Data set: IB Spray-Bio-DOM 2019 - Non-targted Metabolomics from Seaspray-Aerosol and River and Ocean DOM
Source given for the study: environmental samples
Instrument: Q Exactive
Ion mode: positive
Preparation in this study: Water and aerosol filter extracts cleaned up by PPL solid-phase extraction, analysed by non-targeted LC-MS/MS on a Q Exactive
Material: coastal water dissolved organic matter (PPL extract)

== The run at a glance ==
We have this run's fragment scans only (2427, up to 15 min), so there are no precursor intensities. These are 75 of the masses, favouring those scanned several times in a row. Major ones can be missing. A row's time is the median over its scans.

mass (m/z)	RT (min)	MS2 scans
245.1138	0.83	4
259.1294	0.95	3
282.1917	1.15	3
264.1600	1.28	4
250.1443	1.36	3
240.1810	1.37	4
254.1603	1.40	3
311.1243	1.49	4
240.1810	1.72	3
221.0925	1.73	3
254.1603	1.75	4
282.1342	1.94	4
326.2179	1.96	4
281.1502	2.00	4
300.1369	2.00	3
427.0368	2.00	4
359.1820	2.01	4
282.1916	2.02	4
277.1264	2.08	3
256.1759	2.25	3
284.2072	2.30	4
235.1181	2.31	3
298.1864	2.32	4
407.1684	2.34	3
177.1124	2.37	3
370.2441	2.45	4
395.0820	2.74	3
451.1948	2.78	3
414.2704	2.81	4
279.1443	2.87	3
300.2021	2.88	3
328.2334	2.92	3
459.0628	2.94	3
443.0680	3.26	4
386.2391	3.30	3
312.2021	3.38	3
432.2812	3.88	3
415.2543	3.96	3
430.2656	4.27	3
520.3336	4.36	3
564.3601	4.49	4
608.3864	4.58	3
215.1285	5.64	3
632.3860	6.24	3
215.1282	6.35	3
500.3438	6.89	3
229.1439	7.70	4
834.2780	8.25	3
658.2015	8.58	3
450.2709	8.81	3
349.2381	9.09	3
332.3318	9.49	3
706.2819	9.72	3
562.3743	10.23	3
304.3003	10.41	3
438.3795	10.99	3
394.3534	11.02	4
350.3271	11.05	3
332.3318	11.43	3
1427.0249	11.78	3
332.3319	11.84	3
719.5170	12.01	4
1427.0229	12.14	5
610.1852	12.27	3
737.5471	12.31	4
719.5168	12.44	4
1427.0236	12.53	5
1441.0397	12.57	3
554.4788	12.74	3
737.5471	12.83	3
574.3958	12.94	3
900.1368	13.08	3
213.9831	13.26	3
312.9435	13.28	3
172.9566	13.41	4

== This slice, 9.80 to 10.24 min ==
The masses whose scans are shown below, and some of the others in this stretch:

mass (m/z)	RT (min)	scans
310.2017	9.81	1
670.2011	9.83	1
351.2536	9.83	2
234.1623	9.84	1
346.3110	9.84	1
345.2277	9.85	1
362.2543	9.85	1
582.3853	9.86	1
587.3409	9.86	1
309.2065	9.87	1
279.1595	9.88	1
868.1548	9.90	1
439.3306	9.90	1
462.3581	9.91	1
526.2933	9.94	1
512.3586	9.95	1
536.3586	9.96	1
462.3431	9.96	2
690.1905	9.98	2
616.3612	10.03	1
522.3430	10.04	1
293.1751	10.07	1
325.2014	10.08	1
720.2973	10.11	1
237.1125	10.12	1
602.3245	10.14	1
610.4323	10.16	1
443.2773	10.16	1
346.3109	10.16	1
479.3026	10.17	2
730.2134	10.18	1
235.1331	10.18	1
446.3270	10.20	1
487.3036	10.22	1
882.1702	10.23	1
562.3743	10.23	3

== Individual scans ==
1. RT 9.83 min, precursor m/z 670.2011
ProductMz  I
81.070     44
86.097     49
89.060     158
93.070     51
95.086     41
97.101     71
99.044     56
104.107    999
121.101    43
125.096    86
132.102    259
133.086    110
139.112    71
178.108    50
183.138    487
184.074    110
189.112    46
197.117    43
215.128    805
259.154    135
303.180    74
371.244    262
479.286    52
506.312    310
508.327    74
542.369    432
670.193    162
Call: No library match. Candidate ion formulas, none certain: C26H40NO17S+, score 0.20. Low-mass fragments fit 139.112 C9H15O+, 132.102 C6H14NO2+, 125.096 C8H13O+, 104.107 C5H14NO+, 99.044 C5H7O2+, 97.101 C7H13+, 93.070 C7H9+, 89.060 C4H9O2+. Commonly read as 104.107 (choline), 89.060 (polyethylene glycol unit), though other structures fit.

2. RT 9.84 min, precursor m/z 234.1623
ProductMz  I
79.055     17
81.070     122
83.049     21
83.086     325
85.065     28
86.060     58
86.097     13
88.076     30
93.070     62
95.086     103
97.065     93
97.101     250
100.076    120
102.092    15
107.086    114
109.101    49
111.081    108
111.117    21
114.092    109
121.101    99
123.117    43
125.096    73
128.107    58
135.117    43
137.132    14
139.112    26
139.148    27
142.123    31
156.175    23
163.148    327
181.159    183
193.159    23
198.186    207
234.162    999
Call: Best ion formula, uncertain: C12H25ClNO+.
Assigned peaks: 79.055 C6H7+ | 81.070 C6H9+ | 83.049 C5H7O+ | 83.086 C6H11+ | 85.065 C5H9O+ | 86.060 C4H8NO+ | 86.097 C5H12N+ | 88.076 C4H10NO+ | 93.070 C7H9+ | 95.086 C7H11+ | 97.065 C6H9O+ | 97.101 C7H13+ | 100.076 C5H10NO+ | 102.092 C5H12NO+ | 107.086 C8H11+ | 109.101 C8H13+ | 111.081 C7H11O+ | 111.117 C8H15+ | 114.092 C6H12NO+ | 121.101 C9H13+ | 123.117 C9H15+ | 125.096 C8H13O+ | 128.107 C7H14NO+ | 137.132 C10H17+ | 139.148 C10H19+ loss of C2H6ClNO | 142.123 C8H16NO+ loss of C4H9Cl | 156.175 C10H22N+ loss of C2H3ClO | 198.186 C12H24NO+ loss of HCl | 234.162 C12H25ClNO+ (precursor)

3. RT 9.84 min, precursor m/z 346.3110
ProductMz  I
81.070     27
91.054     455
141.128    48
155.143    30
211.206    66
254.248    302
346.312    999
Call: C23H40NO+; most likely C23H40NO as [M]+. No structure assigned. Likely class: Benzene and substituted derivatives.
Assigned peaks: 81.070 C6H9+ | 91.054 C7H7+ | 141.128 C9H17O+ | 155.143 C10H19O+ | 211.206 C14H27O+ | 254.248 C16H32NO+ loss of C7H8 | 346.312 C23H40NO+ (precursor)
Ranked candidates for C23H40NO [M]+: CC(=O)CCCCCCCCCCCC[N+](C)(C)Cc1ccccc1 (0.06) | CCCCCCCCCCCC(=O)CC[N+](C)(C)Cc1ccccc1 (in silico) (0.04) | CCCCCCCCC(=O)CCCCC[N+](C)(C)Cc1ccccc1 (in silico) (0.03) | other (0.87)

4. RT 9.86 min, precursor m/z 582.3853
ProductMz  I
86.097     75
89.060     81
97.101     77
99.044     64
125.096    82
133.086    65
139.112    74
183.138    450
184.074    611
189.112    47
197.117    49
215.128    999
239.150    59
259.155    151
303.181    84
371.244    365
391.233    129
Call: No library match. No formula scored well. Low-mass fragments fit 139.112 C9H15O+, 125.096 C8H13O+, 99.044 C5H7O2+, 97.101 C7H13+, 89.060 C4H9O2+, 86.097 C5H12N+.

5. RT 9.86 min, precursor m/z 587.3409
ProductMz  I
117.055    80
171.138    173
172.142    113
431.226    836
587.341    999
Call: C28H52NaO11+; most likely C28H52O11 as [M+Na]+. No structure assigned. Another ion of the same compound would help confirm this.
Assigned peaks: 117.055 C5H9O3+ | 171.138 C10H19O2+ | 431.226 C19H36NaO9+ | 587.341 C28H52NaO11+ (precursor)

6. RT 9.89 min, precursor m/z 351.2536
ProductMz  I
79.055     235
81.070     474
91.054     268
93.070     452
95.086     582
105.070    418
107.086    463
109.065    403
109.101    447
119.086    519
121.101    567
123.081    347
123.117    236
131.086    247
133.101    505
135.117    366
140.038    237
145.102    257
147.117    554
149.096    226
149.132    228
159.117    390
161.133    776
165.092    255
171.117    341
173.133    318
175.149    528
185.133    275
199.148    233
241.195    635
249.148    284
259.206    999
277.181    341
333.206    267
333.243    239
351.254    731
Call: A weak lead: MG 18:4, C21H34O4, [M+H]+.
Assigned peaks: 79.055 C6H7+ | 81.070 C6H9+ | 91.054 C7H7+ | 93.070 C7H9+ | 95.086 C7H11+ | 105.070 C8H9+ | 107.086 C8H11+ | 109.065 C7H9O+ | 109.101 C8H13+ | 119.086 C9H11+ | 121.101 C9H13+ | 123.081 C8H11O+ | 123.117 C9H15+ | 131.086 C10H11+ | 135.117 C10H15+ | 145.102 C11H13+ | 147.117 C11H15+ | 149.096 C10H13O+ | 149.132 C11H17+ | 159.117 C12H15+ | 161.133 C12H17+ | 165.092 C10H13O2+ | 171.117 C13H15+ | 173.133 C13H17+ | 175.149 C13H19+ | 185.133 C14H17+ | 241.195 C18H25+ | 249.148 C15H21O3+ | 259.206 C18H27O+ loss of C3H8O3 | 277.181 C17H25O3+ loss of C4H10O | 333.243 C21H33O3+ loss of H2O | 351.254 C21H35O4+ (precursor)

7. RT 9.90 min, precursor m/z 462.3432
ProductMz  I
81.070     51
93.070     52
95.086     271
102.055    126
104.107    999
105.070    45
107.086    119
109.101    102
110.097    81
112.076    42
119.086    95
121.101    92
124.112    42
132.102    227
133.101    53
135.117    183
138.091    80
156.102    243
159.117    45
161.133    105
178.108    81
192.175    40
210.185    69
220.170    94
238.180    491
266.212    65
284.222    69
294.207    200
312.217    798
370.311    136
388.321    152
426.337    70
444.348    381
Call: [M+H]+ of C24H47NO7; a weak lead is LDGCC 14:0, CCCCCCCCCCCCCC(=O)OCC(O)COC(OCC[N+](C)(C)C)C(=O)[O-] or something close to it. This scan alone may not settle the call.
Assigned peaks: 81.070 C6H9+ | 93.070 C7H9+ | 95.086 C7H11+ | 102.055 C4H8NO2+ | 104.107 C5H14NO+ | 105.070 C8H9+ | 107.086 C8H11+ | 109.101 C8H13+ | 110.097 C7H12N+ | 112.076 C6H10NO+ | 119.086 C9H11+ | 121.101 C9H13+ | 124.112 C8H14N+ | 132.102 C6H14NO2+ | 135.117 C10H15+ | 138.091 C8H12NO+ | 156.102 C8H14NO2+ | 159.117 C12H15+ | 161.133 C12H17+ | 178.108 C7H16NO4+ | 192.175 C13H22N+ | 210.185 C13H24NO+ | 220.170 C14H22NO+ | 238.180 C14H24NO2+ | 284.222 C16H30NO3+
Ranked candidates for C24H47NO7 [M+H]+: LDGCC 14:0, CCCCCCCCCCCCCC(=O)OCC(O)COC(OCC[N+](C)(C)C)C(=O)[O-] (0.32) | other (0.68)

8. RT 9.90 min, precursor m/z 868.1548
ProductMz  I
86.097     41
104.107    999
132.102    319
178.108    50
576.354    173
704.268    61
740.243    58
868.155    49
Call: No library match. No formula scored well. Low-mass fragments fit 132.102 C6H14NO2+, 104.107 C5H14NO+. Commonly read as 104.107 (choline), though other structures fit.

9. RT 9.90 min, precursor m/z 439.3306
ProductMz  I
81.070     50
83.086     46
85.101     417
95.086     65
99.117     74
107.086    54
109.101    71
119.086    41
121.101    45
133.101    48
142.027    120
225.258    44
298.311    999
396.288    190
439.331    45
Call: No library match. No formula scored well. Neutral losses: C2H8NO4P to 298.311. Low-mass fragments fit 109.101 C8H13+, 107.086 C8H11+, 99.117 C7H15+, 95.086 C7H11+, 85.101 C6H13+.

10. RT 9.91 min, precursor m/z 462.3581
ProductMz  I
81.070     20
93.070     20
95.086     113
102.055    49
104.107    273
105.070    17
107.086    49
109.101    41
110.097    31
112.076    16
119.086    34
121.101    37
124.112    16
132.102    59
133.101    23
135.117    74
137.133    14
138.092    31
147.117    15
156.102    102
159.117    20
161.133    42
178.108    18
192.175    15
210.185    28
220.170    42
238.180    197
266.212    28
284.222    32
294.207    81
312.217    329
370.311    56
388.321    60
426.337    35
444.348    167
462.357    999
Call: The ion is C28H48NO4+.
Assigned peaks: 81.070 C6H9+ | 93.070 C7H9+ | 95.086 C7H11+ | 102.055 C4H8NO2+ | 104.107 C5H14NO+ | 105.070 C8H9+ | 107.086 C8H11+ | 109.101 C8H13+ | 110.097 C7H12N+ | 112.076 C6H10NO+ | 119.086 C9H11+ | 121.101 C9H13+ | 124.112 C8H14N+ | 132.102 C6H14NO2+ | 135.117 C10H15+ | 137.133 C10H17+ | 138.092 C8H12NO+ | 147.117 C11H15+ | 156.102 C8H14NO2+ | 159.117 C12H15+ | 161.133 C12H17+ | 178.108 C7H16NO4+ | 192.175 C13H22N+ | 210.185 C13H24NO+ | 220.170 C14H22NO+ | 238.180 C14H24NO2+ | 266.212 C16H28NO2+ | 284.222 C16H30NO3+ | 294.207 C17H28NO3+ | 312.217 C17H30NO4+ | 370.311 C25H40NO+ loss of C3H8O3 | 388.321 C25H42NO2+ loss of C3H6O2 | 426.337 C28H44NO2+ loss of 2 H2O | 444.348 C28H46NO3+ loss of H2O | 462.357 C28H48NO4+ (precursor)

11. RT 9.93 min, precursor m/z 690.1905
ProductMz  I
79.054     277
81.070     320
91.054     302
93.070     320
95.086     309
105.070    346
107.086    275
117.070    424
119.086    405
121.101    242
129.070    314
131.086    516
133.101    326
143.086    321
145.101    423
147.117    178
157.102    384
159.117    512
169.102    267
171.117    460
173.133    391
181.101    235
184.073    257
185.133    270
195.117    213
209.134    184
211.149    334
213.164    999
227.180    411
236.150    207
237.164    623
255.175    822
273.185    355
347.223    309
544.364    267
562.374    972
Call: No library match. No formula scored well. Low-mass fragments fit 173.133 C13H17+, 171.117 C13H15+, 169.102 C13H13+, 159.117 C12H15+, 157.102 C12H13+, 147.117 C11H15+, 145.101 C11H13+, 143.086 C11H11+, 131.086 C10H11+, 129.070 C10H9+, 121.101 C9H13+, 119.086 C9H11+, 117.070 C9H9+, 107.086 C8H11+, 105.070 C8H9+, 95.086 C7H11+, 93.070 C7H9+, 91.054 C7H7+, 81.070 C6H9+, 79.054 C6H7+. Commonly read as 91.054 (benzyl or tropylium), though other structures fit.

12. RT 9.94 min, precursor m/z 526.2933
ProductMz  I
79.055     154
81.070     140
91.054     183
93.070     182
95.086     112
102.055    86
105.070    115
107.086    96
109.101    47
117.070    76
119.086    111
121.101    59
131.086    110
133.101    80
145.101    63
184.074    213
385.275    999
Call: The ion is C27H45NO7P+. Likely class: Glycerophospholipids.
Assigned peaks: 79.055 C6H7+ | 81.070 C6H9+ | 91.054 C7H7+ | 93.070 C7H9+ | 95.086 C7H11+ | 102.055 C4H8NO2+ | 105.070 C8H9+ | 107.086 C8H11+ | 109.101 C8H13+ | 117.070 C9H9+ | 119.086 C9H11+ | 121.101 C9H13+ | 131.086 C10H11+ | 145.101 C11H13+ | 184.074 C5H15NO4P+ | 385.275 C25H37O3+

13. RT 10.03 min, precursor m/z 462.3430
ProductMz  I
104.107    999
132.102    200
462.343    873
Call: [M+H]+ of C24H47NO7; a weak lead is LDGCC 14:0, CCCCCCCCCCCCCC(=O)OCC(O)COC(OCC[N+](C)(C)C)C(=O)[O-] or something close to it.
Assigned peaks: 104.107 C5H14NO+ | 132.102 C6H14NO2+ | 462.343 C24H48NO7+ (precursor)

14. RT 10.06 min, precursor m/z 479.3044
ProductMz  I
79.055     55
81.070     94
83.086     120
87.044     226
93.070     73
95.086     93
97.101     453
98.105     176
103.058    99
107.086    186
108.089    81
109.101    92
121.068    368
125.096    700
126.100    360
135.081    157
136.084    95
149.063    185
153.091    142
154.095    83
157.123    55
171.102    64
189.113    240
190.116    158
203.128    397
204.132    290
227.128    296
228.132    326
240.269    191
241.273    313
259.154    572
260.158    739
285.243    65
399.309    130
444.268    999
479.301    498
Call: Best ion formula, uncertain: C23H44NO9+. What was isolated is the M+1 isotope of that ion.

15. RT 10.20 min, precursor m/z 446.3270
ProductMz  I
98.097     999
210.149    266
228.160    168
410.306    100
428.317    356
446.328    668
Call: The ion is C27H44NO4+. Likely class: Steroids and steroid derivatives.
Assigned peaks: 98.097 C6H12N+ | 210.149 C12H20NO2+ | 228.160 C12H22NO3+ | 410.306 C27H40NO2+ loss of 2 H2O | 428.317 C27H42NO3+ loss of H2O | 446.328 C27H44NO4+ (precursor)

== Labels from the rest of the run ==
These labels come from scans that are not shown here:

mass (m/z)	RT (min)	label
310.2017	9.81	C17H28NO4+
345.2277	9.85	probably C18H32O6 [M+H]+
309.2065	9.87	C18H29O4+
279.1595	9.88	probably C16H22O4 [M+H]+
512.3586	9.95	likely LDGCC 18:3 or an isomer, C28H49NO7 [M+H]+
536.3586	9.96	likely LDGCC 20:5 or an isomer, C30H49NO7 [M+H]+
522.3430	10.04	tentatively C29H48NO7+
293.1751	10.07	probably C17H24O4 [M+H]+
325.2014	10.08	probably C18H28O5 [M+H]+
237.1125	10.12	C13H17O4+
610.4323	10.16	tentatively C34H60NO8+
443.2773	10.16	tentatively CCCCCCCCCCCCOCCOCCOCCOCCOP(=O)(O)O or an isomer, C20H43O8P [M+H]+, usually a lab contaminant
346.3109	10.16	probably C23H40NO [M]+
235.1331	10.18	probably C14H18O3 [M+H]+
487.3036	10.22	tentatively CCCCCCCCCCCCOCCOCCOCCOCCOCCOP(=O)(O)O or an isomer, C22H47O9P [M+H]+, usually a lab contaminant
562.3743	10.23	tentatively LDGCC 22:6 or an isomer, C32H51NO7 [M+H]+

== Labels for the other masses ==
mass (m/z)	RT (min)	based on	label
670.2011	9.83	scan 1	not assigned
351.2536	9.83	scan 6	tentatively MG 18:4, C21H34O4 [M+H]+
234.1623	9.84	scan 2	tentatively C12H25ClNO+
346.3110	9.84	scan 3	probably C23H40NO [M]+
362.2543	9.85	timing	probably [M+NH4]+ of the molecule that gives 345.2277 (C18H32O6)
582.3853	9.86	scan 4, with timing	probably [M+NH4]+ of the molecule that gives 587.3409 (C28H52O11)
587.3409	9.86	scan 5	probably C28H52O11 [M+Na]+
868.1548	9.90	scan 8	not assigned
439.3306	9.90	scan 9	not assigned
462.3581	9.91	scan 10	C28H48NO4+
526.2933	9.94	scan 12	C27H45NO7P+
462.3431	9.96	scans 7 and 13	tentatively LDGCC 14:0 or an isomer, C24H47NO7 [M+H]+
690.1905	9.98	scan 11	not assigned
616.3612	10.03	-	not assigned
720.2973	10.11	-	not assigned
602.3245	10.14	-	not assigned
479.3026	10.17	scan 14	perhaps an isotope peak of C23H44NO9+
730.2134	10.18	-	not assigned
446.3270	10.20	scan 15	C27H44NO4+
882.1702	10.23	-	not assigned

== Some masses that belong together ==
- At 9.85 min, 2 masses probably come from one molecule, C18H32O6: 345.2277 [M+H]+ and 362.2543 [M+NH4]+.
- At 9.86 min, 2 masses probably come from one molecule, C28H52O11: 587.3409 [M+Na]+ and 582.3853 [M+NH4]+.